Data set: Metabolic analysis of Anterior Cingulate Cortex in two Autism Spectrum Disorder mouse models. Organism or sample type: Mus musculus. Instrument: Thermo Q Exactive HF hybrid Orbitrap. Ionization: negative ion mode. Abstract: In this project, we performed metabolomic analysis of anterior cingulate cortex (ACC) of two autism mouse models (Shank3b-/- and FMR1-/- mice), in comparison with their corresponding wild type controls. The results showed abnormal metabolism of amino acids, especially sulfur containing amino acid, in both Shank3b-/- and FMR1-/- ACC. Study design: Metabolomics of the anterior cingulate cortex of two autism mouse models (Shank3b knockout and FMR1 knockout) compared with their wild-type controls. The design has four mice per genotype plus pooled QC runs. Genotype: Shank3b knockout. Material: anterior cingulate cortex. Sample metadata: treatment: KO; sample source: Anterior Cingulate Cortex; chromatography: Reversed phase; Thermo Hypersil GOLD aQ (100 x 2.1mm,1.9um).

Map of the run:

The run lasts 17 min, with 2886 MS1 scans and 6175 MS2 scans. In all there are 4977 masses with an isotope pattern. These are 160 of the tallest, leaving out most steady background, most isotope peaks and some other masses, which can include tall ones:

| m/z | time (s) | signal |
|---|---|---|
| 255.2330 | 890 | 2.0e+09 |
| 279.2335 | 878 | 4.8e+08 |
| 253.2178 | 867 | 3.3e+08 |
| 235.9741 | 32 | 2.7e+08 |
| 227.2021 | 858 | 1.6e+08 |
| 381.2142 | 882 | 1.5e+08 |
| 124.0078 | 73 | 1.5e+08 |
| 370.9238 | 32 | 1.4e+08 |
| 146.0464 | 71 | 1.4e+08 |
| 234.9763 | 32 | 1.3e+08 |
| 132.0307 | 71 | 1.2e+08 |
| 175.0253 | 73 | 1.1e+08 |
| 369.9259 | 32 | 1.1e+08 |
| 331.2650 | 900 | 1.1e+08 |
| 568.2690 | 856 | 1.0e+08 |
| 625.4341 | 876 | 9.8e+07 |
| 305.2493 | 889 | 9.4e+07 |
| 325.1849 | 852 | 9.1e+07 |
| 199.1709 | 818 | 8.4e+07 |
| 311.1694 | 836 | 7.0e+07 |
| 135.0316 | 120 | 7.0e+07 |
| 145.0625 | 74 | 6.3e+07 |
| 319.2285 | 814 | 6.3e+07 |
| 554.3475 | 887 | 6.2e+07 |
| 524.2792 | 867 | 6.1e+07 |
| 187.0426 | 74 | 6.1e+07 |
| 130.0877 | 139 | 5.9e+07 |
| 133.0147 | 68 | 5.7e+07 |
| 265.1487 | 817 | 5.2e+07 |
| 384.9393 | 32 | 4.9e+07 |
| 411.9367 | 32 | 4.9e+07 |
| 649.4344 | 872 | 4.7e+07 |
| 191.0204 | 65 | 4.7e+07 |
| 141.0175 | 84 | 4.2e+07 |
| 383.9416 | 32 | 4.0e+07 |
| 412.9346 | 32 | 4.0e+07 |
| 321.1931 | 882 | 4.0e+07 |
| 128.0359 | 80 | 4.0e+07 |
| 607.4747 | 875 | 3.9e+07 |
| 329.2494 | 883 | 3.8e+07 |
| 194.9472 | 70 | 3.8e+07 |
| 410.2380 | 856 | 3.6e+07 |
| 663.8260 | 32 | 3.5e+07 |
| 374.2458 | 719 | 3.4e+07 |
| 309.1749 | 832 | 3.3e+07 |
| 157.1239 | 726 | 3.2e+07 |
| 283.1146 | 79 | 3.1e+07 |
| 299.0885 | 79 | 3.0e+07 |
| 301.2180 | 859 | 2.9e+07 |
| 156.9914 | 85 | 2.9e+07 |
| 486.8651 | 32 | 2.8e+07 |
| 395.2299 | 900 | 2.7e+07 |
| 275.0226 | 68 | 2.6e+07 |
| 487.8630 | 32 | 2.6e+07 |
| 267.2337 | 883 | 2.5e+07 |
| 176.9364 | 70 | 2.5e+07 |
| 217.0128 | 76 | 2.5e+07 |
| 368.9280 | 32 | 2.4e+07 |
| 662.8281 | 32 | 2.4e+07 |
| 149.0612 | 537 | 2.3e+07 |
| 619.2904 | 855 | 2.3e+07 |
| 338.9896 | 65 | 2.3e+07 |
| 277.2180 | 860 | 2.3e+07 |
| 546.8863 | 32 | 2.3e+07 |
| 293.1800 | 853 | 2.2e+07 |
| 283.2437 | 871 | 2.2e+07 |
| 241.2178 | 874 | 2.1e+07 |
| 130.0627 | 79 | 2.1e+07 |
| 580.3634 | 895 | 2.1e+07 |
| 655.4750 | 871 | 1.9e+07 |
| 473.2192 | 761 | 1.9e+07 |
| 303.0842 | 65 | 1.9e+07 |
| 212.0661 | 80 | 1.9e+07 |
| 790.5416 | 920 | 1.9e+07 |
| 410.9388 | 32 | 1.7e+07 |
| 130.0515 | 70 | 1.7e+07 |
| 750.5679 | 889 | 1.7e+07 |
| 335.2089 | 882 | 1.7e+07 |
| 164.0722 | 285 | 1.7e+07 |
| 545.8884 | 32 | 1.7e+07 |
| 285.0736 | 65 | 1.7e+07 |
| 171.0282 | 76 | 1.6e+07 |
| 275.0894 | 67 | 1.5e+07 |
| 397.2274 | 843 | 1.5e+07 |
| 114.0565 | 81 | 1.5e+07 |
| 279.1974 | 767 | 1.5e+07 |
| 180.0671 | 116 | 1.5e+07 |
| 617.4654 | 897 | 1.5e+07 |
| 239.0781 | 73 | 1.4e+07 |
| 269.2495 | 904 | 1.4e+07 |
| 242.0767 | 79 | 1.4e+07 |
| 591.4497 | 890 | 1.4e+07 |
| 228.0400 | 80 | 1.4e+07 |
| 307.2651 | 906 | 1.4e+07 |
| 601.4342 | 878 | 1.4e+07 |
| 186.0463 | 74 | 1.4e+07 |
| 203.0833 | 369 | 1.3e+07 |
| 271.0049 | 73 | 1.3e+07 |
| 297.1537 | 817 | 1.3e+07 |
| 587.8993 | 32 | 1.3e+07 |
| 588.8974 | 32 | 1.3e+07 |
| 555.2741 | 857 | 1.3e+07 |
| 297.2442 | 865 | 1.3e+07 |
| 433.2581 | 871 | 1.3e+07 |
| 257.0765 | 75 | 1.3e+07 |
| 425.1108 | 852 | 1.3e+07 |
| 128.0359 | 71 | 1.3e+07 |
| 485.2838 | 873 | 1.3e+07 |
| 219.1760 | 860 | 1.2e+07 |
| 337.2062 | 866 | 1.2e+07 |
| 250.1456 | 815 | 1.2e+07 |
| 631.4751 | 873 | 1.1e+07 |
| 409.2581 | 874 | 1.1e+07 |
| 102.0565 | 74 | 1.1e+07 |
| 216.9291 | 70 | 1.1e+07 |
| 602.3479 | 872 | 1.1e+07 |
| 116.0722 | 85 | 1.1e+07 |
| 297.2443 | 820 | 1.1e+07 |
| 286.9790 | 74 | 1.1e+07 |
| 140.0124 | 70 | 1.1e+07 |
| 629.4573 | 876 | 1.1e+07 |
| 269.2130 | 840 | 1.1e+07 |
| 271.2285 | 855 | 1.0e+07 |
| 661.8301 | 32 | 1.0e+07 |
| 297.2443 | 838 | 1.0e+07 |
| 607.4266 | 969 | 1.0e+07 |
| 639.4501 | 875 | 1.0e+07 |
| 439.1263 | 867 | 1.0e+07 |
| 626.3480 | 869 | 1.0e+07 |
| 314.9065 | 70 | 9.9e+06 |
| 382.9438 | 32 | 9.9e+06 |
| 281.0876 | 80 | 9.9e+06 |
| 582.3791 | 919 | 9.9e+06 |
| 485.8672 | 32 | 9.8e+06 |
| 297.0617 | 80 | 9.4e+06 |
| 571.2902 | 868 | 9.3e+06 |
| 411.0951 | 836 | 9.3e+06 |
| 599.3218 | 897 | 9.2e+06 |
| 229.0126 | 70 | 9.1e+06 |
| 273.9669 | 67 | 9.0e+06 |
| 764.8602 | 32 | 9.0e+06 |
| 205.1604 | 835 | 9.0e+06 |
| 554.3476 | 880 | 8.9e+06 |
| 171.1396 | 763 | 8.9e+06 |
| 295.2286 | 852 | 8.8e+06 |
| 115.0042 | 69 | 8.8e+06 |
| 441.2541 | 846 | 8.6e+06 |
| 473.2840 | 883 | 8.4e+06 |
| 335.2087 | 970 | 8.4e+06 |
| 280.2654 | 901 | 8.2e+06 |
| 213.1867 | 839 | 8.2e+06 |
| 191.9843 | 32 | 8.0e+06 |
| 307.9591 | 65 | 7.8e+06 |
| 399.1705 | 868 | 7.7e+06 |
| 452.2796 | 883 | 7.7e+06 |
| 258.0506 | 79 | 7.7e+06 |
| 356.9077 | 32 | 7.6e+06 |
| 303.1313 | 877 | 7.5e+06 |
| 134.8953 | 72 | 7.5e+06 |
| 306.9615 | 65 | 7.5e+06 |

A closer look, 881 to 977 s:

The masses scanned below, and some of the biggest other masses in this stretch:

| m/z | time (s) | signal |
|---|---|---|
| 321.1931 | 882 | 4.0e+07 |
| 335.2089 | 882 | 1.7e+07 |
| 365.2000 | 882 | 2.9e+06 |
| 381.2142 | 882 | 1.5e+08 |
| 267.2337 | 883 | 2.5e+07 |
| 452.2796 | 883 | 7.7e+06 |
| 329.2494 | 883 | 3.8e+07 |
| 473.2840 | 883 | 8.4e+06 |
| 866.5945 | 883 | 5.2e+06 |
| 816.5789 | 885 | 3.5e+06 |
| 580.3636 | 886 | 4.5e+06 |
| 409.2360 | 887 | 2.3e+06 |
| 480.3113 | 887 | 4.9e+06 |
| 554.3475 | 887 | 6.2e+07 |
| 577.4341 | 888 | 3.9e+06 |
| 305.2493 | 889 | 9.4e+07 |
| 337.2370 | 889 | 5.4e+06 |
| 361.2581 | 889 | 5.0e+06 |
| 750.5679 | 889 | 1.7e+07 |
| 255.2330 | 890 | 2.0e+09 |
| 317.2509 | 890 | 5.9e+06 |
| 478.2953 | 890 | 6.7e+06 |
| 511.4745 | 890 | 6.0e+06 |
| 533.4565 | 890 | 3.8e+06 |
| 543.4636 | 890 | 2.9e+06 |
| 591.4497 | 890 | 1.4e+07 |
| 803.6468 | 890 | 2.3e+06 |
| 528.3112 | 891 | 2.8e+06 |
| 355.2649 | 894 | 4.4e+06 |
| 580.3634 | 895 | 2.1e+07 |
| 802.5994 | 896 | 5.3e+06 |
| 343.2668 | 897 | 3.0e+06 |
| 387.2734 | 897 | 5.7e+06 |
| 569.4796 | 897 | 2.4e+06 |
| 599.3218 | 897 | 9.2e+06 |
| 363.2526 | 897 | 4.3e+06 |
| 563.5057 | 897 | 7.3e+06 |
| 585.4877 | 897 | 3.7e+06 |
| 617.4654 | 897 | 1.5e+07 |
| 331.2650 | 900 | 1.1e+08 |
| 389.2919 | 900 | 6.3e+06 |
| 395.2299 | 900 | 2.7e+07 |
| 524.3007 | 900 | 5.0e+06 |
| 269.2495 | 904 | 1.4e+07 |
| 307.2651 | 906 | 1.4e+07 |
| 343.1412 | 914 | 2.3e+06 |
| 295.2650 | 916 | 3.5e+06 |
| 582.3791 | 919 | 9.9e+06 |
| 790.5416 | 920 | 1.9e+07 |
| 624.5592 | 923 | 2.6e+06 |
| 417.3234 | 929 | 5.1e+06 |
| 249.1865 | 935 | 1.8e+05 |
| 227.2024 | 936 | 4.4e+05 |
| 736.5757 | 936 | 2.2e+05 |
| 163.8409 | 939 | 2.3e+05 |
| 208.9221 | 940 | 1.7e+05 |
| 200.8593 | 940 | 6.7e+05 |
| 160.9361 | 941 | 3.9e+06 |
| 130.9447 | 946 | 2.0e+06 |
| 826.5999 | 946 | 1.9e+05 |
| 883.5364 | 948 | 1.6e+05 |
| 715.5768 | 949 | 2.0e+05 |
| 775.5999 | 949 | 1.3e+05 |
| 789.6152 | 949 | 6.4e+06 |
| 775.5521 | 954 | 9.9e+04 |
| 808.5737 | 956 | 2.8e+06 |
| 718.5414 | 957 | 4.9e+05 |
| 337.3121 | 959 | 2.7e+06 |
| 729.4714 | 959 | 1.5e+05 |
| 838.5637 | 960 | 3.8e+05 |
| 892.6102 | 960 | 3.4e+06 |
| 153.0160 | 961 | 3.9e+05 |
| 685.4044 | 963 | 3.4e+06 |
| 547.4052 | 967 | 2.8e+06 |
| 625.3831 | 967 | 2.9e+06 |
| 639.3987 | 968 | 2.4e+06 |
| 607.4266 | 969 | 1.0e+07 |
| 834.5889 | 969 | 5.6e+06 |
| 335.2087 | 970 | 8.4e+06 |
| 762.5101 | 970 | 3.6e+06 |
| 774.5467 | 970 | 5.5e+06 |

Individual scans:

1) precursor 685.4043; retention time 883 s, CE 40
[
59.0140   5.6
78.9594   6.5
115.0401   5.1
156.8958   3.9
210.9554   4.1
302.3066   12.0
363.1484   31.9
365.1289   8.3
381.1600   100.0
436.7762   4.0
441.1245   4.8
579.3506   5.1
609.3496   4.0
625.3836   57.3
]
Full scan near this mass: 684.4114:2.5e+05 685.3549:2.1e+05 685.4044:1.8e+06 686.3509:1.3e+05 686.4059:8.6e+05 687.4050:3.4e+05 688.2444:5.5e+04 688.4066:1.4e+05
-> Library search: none. No formula scored well. Precursor loses C2H4O2 to 625.3836.

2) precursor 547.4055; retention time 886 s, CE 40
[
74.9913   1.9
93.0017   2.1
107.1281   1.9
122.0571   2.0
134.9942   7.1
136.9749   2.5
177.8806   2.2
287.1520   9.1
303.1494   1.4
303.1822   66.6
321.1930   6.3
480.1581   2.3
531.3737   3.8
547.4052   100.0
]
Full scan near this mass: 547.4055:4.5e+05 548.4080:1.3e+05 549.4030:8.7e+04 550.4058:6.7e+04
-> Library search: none. Ranked ion formulas (unconfirmed): C30H59O6S-, score 0.53. The first would be C30H60O6S as [M-H]-. Assuming C30H59O6S-: assigned ions: 531.3737 C29H55O6S-, 303.1822 C15H27O6-, 134.9942 C3H3O6-.

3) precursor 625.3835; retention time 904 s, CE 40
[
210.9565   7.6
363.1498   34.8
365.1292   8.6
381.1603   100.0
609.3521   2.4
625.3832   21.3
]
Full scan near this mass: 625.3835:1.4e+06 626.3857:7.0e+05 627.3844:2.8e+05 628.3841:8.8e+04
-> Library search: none. Ranked ion formulas (unconfirmed): C31H61O8S2-, score 0.89. The first would be C31H62O8S2 as [M-H]-. Assuming C31H61O8S2-: peaks explained: 381.1603 C16H29O8S-, 365.1292 C15H25O8S-, 363.1498 C16H27O7S-, 210.9565 C4H3O8S-.

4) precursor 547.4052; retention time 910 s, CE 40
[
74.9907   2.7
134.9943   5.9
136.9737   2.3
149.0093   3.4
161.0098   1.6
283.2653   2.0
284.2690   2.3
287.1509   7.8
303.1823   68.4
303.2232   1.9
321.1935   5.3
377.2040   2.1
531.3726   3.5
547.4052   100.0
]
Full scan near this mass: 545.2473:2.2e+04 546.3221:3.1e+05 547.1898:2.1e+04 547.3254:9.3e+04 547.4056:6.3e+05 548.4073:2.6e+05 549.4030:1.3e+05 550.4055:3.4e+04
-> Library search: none. Ranked ion formulas (unconfirmed): C30H59O6S-, score 0.91. The first would be C30H60O6S as [M-H]-. Assuming C30H59O6S-: assigned ions: 531.3726 C29H55O6S-, 303.1823 C15H27O6-, 287.1509 C14H23O6-, 149.0093 C4H5O6-, 134.9943 C3H3O6-.

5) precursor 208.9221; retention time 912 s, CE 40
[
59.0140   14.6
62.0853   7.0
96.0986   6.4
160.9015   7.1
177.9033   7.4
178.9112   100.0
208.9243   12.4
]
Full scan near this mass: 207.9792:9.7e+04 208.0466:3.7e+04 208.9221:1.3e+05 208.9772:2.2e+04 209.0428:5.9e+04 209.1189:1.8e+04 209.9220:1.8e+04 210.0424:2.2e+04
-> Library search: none. No formula scored well. Precursor loses CH2O to 178.9112.

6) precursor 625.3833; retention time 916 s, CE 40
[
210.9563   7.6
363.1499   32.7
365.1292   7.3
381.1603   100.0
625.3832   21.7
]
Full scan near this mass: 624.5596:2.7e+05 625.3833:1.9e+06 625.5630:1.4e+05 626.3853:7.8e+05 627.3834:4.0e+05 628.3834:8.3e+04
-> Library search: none. Ranked ion formulas (unconfirmed): C31H61O8S2-, score 0.85. The first would be C31H62O8S2 as [M-H]-. Assuming C31H61O8S2-: fragment formulas: 381.1603 C16H29O8S-, 365.1292 C15H25O8S-, 363.1499 C16H27O7S-, 210.9563 C4H3O8S-.

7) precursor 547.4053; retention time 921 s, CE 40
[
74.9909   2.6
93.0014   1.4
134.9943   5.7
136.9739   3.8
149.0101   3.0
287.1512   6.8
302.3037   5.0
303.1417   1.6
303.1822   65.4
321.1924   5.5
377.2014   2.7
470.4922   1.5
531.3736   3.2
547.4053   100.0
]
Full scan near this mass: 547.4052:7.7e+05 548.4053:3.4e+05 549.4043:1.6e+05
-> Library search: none. Ranked ion formulas (unconfirmed): C30H59O6S-, score 0.50.

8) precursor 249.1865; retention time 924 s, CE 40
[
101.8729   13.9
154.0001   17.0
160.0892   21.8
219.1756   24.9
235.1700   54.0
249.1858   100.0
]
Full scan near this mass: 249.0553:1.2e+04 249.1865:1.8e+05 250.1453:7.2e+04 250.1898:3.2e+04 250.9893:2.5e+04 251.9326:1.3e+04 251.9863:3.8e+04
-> The ion is C16H25O2-.

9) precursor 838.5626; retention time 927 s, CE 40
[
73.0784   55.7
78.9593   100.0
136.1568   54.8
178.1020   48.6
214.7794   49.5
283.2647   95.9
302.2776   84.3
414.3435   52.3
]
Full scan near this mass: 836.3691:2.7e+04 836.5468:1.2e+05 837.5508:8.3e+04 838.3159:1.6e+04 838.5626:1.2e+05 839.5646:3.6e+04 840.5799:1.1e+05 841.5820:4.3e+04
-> Probably PE 40:5, C45H80NO8P, as [M+HCOO]-.

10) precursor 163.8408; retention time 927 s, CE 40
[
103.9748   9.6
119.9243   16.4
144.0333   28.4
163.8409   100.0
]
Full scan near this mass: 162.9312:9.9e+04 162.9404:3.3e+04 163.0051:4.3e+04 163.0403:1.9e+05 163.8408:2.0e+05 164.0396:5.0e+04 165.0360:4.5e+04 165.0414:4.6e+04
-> Likely inorganic or metal-containing ion. This scan alone may not settle the call.

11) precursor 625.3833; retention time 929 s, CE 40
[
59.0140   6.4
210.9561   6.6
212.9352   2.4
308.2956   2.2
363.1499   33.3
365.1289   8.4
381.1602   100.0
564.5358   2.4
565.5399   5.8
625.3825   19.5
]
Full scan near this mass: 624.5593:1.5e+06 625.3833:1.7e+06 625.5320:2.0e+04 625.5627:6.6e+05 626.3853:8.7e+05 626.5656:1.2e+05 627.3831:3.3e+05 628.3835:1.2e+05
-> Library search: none. Ranked ion formulas (unconfirmed): C31H61O8S2-, score 0.86. The first would be C31H62O8S2 as [M-H]-. Assuming C31H61O8S2-: assigned product ions: 381.1602 C16H29O8S-, 365.1289 C15H25O8S-, 363.1499 C16H27O7S-, 210.9561 C4H3O8S-, 59.0140 C2H3O2-.

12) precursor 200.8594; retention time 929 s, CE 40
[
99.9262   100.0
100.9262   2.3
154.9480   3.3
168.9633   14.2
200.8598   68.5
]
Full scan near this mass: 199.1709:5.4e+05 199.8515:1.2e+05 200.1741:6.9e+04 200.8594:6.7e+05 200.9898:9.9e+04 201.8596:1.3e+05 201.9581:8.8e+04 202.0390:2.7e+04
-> Likely inorganic or metal-containing ion.

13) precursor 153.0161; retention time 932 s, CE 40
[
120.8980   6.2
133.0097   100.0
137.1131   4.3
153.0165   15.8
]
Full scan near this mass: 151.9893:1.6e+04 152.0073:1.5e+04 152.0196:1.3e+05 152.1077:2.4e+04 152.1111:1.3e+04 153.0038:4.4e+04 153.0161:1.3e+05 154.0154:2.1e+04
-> Tentative composition C8H3F2O-.

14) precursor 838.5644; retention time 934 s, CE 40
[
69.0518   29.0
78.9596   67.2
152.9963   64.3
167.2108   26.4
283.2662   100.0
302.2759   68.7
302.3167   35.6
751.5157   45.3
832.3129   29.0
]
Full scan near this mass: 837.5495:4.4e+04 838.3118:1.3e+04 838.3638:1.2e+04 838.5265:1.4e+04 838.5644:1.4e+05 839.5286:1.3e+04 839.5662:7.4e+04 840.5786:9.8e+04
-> Tentative composition C46H81NO10P-. This scan alone may not settle the call.
Annotated peaks: 78.9596 O3P- | 152.9963 C3H6O5P- | 283.2662 C18H35O2-

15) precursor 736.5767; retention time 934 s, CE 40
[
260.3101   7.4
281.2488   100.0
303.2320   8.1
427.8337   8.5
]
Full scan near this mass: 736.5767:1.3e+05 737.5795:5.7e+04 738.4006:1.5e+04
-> Tentative composition C43H78NO8-.
Annotated peaks: 281.2488 C18H33O2-

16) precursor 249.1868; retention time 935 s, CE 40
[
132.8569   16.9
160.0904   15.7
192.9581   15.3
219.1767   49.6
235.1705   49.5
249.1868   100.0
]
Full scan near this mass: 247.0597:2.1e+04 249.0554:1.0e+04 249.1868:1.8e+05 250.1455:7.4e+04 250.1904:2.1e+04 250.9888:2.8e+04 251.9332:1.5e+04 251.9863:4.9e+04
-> The ion is C16H25O2-.
Annotated peaks: 160.0904 C11H12O-• | 219.1767 C15H23O- loss of CH2O | 235.1705 C15H23O2- loss of CH2 | 249.1868 C16H25O2- (precursor)

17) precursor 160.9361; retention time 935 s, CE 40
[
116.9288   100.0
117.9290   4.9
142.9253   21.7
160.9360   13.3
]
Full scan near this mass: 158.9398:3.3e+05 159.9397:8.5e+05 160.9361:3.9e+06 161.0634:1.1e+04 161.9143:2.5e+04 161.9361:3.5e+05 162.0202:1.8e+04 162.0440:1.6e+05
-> Likely inorganic or metal-containing ion.

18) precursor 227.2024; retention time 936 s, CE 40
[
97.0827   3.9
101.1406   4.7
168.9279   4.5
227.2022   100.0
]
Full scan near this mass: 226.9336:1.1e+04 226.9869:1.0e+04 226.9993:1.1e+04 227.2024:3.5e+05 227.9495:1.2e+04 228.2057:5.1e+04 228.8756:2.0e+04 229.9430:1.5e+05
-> The ion is C14H27O2-.

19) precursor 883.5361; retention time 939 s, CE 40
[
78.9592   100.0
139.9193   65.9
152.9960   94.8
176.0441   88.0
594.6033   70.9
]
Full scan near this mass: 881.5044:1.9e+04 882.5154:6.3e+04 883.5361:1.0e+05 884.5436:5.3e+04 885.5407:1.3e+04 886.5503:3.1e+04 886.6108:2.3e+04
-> Tentative composition C47H80O13P-.

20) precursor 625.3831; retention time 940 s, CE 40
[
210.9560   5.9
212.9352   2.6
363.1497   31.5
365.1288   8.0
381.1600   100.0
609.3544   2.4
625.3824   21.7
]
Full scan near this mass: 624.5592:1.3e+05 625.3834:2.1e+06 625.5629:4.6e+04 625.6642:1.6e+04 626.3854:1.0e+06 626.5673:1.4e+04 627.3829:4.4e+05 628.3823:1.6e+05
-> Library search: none. Ranked ion formulas (unconfirmed): C31H61O8S2-, score 0.50; C33H58N2O5PS-, score 0.50. The first would be C31H62O8S2 as [M-H]-. Assuming C31H61O8S2-: assigned product ions: 381.1600 C16H29O8S-, 365.1288 C15H25O8S-, 363.1497 C16H27O7S-, 210.9560 C4H3O8S-.

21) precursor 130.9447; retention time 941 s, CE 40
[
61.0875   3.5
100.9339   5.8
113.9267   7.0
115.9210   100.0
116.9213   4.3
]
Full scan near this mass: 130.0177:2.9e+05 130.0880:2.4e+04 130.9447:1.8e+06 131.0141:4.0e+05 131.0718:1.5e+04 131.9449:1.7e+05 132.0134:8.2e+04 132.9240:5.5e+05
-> Likely inorganic or metal-containing ion.

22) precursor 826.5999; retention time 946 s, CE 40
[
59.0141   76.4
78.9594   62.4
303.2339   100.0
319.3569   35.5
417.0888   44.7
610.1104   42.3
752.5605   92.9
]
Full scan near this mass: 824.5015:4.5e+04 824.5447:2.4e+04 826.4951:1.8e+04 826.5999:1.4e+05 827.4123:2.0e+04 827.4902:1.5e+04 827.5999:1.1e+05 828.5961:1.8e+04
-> Tentative composition C46H85NO9P-.
Annotated peaks: 59.0141 C2H3O2- | 78.9594 O3P- | 303.2339 C20H31O2- | 752.5605 C43H79NO7P- loss of C3H6O2

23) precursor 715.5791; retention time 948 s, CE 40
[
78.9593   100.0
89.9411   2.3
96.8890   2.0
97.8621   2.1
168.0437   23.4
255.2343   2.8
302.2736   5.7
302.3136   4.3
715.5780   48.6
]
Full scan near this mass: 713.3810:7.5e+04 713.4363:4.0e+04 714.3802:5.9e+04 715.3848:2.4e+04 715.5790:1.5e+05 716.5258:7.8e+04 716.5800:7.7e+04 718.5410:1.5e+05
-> Probably SM 35:1;O2, C40H81N2O6P, as [M-H]-.
Annotated peaks: 78.9593 O3P- | 168.0437 C4H11NO4P- | 715.5780 C40H80N2O6P- (precursor)

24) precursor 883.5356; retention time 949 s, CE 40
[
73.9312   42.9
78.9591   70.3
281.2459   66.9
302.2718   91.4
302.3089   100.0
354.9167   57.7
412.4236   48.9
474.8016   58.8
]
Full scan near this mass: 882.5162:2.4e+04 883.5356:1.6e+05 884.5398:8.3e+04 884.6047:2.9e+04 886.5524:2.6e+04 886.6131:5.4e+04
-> The ion is C47H80O13P-. This scan alone may not settle the call.

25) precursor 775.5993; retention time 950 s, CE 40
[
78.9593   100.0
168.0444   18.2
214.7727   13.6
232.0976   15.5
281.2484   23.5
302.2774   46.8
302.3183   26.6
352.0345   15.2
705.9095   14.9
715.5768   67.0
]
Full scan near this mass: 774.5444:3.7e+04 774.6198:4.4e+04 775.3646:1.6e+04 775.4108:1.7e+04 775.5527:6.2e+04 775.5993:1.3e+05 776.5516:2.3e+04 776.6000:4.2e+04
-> Elutes with scan 23, and the two masses fit one molecule, C40H81N2O6P, as [M-H]- there and [M+CH3COO]- here. Going by this scan only: Fragments are those of a sphingomyelin. Mass fits SM 36:1;O2, C41H83N2O6P, as [M+HCOO]-.
Annotated peaks: 78.9593 O3P- | 168.0444 C4H11NO4P- | 715.5768 C40H80N2O6P- loss of C2H4O2

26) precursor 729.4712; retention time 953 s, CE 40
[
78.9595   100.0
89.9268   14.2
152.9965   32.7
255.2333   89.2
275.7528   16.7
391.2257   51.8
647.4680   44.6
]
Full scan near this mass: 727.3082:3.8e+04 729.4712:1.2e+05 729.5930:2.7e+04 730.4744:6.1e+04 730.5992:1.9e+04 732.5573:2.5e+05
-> Tentative composition C39H70O10P-. This scan alone may not settle the call.
Annotated peaks: 78.9595 O3P- | 152.9965 C3H6O5P- | 255.2333 C16H31O2- | 391.2257 C19H36O6P- | 647.4680 C35H68O8P- loss of C4H2O2

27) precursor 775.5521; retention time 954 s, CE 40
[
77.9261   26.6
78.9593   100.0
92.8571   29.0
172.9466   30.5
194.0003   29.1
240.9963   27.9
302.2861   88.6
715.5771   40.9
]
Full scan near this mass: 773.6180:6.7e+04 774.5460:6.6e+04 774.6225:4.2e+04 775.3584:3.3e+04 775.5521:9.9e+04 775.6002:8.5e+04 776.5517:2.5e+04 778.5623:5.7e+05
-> Probably PA 38:1, C41H79O8P, as [M+HCOO]-. Some main peaks are unassigned, so the spectrum may be mixed. The spectrum may be mixed.

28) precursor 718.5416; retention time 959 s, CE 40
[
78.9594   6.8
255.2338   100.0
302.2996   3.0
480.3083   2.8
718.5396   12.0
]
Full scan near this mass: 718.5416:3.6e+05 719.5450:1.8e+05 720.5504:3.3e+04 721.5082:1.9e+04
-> The ion is C39H77NO8P-. Class: Glycerophospholipids.
Annotated peaks: 78.9594 O3P- | 255.2338 C16H31O2- | 718.5396 C39H77NO8P- (precursor)

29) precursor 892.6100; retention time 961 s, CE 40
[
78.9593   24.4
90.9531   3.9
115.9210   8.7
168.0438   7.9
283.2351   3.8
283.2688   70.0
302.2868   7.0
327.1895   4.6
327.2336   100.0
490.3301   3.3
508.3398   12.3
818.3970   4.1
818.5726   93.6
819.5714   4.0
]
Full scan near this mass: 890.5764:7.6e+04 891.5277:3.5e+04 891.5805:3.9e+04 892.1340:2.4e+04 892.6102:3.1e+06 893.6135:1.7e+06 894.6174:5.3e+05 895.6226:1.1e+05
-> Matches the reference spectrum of PC 40:6: C48H84NO8P, ion [M+CH3COO]-.
Annotated peaks: 168.0438 C4H11NO4P- | 327.2336 C22H31O2- | 818.5726 C47H81NO8P- loss of C3H6O2

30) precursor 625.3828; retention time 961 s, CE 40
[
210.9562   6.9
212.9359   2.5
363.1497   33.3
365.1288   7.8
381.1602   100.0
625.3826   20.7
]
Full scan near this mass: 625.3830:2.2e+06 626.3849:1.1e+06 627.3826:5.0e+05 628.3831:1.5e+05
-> Level 4: C31H61O8S2-.
Annotated peaks: 210.9562 C4H3O8S- | 363.1497 C16H27O7S- | 365.1288 C15H25O8S- | 381.1602 C16H29O8S- | 625.3826 C31H61O8S2- (precursor)

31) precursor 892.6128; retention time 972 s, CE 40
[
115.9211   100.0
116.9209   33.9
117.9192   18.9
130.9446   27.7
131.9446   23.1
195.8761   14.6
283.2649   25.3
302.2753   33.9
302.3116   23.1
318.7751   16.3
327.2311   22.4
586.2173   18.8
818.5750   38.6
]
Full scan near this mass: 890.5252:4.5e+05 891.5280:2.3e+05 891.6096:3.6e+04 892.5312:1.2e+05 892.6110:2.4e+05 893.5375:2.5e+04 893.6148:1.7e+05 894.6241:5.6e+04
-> Tentative composition C50H87NO10P-. Some main peaks are unassigned, so the spectrum may be mixed.

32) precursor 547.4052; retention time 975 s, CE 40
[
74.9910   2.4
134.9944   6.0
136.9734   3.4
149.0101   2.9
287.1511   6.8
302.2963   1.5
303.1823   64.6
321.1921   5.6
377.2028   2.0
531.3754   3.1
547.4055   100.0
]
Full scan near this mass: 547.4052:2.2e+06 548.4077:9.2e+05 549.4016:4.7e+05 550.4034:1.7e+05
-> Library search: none. Ranked ion formulas (unconfirmed): C30H59O6S-, score 0.57. The first would be C30H60O6S as [M-H]-. Assuming C30H59O6S-: assigned product ions: 531.3754 C29H55O6S-, 303.1823 C15H27O6-, 287.1511 C14H23O6-, 149.0101 C4H5O6-, 134.9944 C3H3O6-.

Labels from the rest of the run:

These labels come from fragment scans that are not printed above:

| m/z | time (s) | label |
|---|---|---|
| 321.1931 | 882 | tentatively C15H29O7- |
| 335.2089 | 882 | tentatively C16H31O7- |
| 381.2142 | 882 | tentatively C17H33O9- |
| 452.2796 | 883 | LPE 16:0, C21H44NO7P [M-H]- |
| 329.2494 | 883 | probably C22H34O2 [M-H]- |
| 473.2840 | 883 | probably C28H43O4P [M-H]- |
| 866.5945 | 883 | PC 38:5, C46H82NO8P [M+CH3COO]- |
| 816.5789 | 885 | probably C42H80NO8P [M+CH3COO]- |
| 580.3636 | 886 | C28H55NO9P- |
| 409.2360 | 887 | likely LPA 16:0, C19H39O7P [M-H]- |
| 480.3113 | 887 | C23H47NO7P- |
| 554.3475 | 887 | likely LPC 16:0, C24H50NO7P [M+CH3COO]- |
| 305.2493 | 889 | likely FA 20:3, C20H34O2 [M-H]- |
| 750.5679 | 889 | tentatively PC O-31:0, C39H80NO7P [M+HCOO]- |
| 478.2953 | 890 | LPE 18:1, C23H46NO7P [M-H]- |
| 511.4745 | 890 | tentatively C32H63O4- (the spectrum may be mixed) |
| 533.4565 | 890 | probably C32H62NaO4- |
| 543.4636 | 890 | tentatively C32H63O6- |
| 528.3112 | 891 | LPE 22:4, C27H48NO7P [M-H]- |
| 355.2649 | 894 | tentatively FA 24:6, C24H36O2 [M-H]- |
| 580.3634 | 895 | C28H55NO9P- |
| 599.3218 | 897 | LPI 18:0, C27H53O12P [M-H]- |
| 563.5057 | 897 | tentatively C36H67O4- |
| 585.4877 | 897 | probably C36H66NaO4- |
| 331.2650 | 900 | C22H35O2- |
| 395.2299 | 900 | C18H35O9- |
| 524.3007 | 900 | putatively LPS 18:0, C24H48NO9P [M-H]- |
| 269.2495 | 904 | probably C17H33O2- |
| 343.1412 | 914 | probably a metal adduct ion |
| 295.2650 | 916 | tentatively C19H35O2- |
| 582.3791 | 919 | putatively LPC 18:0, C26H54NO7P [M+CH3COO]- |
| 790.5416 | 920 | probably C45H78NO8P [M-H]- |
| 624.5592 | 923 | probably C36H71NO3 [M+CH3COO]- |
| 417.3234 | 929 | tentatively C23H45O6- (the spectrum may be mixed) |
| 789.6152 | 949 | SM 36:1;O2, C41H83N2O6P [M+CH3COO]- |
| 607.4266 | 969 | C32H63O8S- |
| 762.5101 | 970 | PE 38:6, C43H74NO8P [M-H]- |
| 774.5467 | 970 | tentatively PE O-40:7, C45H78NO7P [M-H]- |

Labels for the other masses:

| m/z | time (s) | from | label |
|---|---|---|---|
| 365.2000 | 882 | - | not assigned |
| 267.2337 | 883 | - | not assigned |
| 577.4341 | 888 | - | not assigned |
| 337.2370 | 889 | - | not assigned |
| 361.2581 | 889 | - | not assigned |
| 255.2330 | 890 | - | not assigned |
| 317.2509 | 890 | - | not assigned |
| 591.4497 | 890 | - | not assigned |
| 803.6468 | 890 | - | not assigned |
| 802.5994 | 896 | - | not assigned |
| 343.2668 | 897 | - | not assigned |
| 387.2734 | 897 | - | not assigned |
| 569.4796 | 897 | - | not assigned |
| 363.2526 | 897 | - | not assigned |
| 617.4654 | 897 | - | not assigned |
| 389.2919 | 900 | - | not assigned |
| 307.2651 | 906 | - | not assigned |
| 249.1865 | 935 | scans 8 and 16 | probably C16H25O2- |
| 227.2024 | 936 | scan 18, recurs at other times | probably C14H27O2- (perhaps background, or a peak's tail) |
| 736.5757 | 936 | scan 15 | tentatively C43H78NO8- |
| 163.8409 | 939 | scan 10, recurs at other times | probably an inorganic or metal-containing ion (perhaps background, or a peak's tail) |
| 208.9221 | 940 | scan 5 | not assigned |
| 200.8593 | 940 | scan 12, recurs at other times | probably an inorganic or metal-containing ion (perhaps background, or a peak's tail) |
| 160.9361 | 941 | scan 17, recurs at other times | probably an inorganic or metal-containing ion (perhaps background, or a peak's tail) |
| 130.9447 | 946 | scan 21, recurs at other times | probably an inorganic or metal-containing ion (perhaps background, or a peak's tail) |
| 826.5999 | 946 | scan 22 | tentatively C46H85NO9P- |
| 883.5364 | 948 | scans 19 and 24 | tentatively C47H80O13P- |
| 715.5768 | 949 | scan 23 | likely SM 35:1;O2, C40H81N2O6P [M-H]- |
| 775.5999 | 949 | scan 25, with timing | SM 36:1;O2, C41H83N2O6P [M+HCOO]-, though it may just be [M+CH3COO]- of the molecule that gives 715.5768 (likely SM 35:1;O2) |
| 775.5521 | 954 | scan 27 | likely PA 38:1, C41H79O8P [M+HCOO]- (the spectrum may be mixed) |
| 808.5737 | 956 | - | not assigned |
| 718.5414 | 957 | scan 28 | C39H77NO8P- |
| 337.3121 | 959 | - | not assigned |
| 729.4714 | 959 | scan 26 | tentatively C39H70O10P- |
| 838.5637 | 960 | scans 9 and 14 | likely PE 40:5, C45H80NO8P [M+HCOO]- |
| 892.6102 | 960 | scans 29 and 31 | putatively PC 40:6, C48H84NO8P [M+CH3COO]- |
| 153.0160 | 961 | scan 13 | tentatively C8H3F2O- |
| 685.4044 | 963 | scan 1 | not assigned |
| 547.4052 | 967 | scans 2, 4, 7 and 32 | not assigned |
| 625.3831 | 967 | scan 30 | C31H61O8S2- |
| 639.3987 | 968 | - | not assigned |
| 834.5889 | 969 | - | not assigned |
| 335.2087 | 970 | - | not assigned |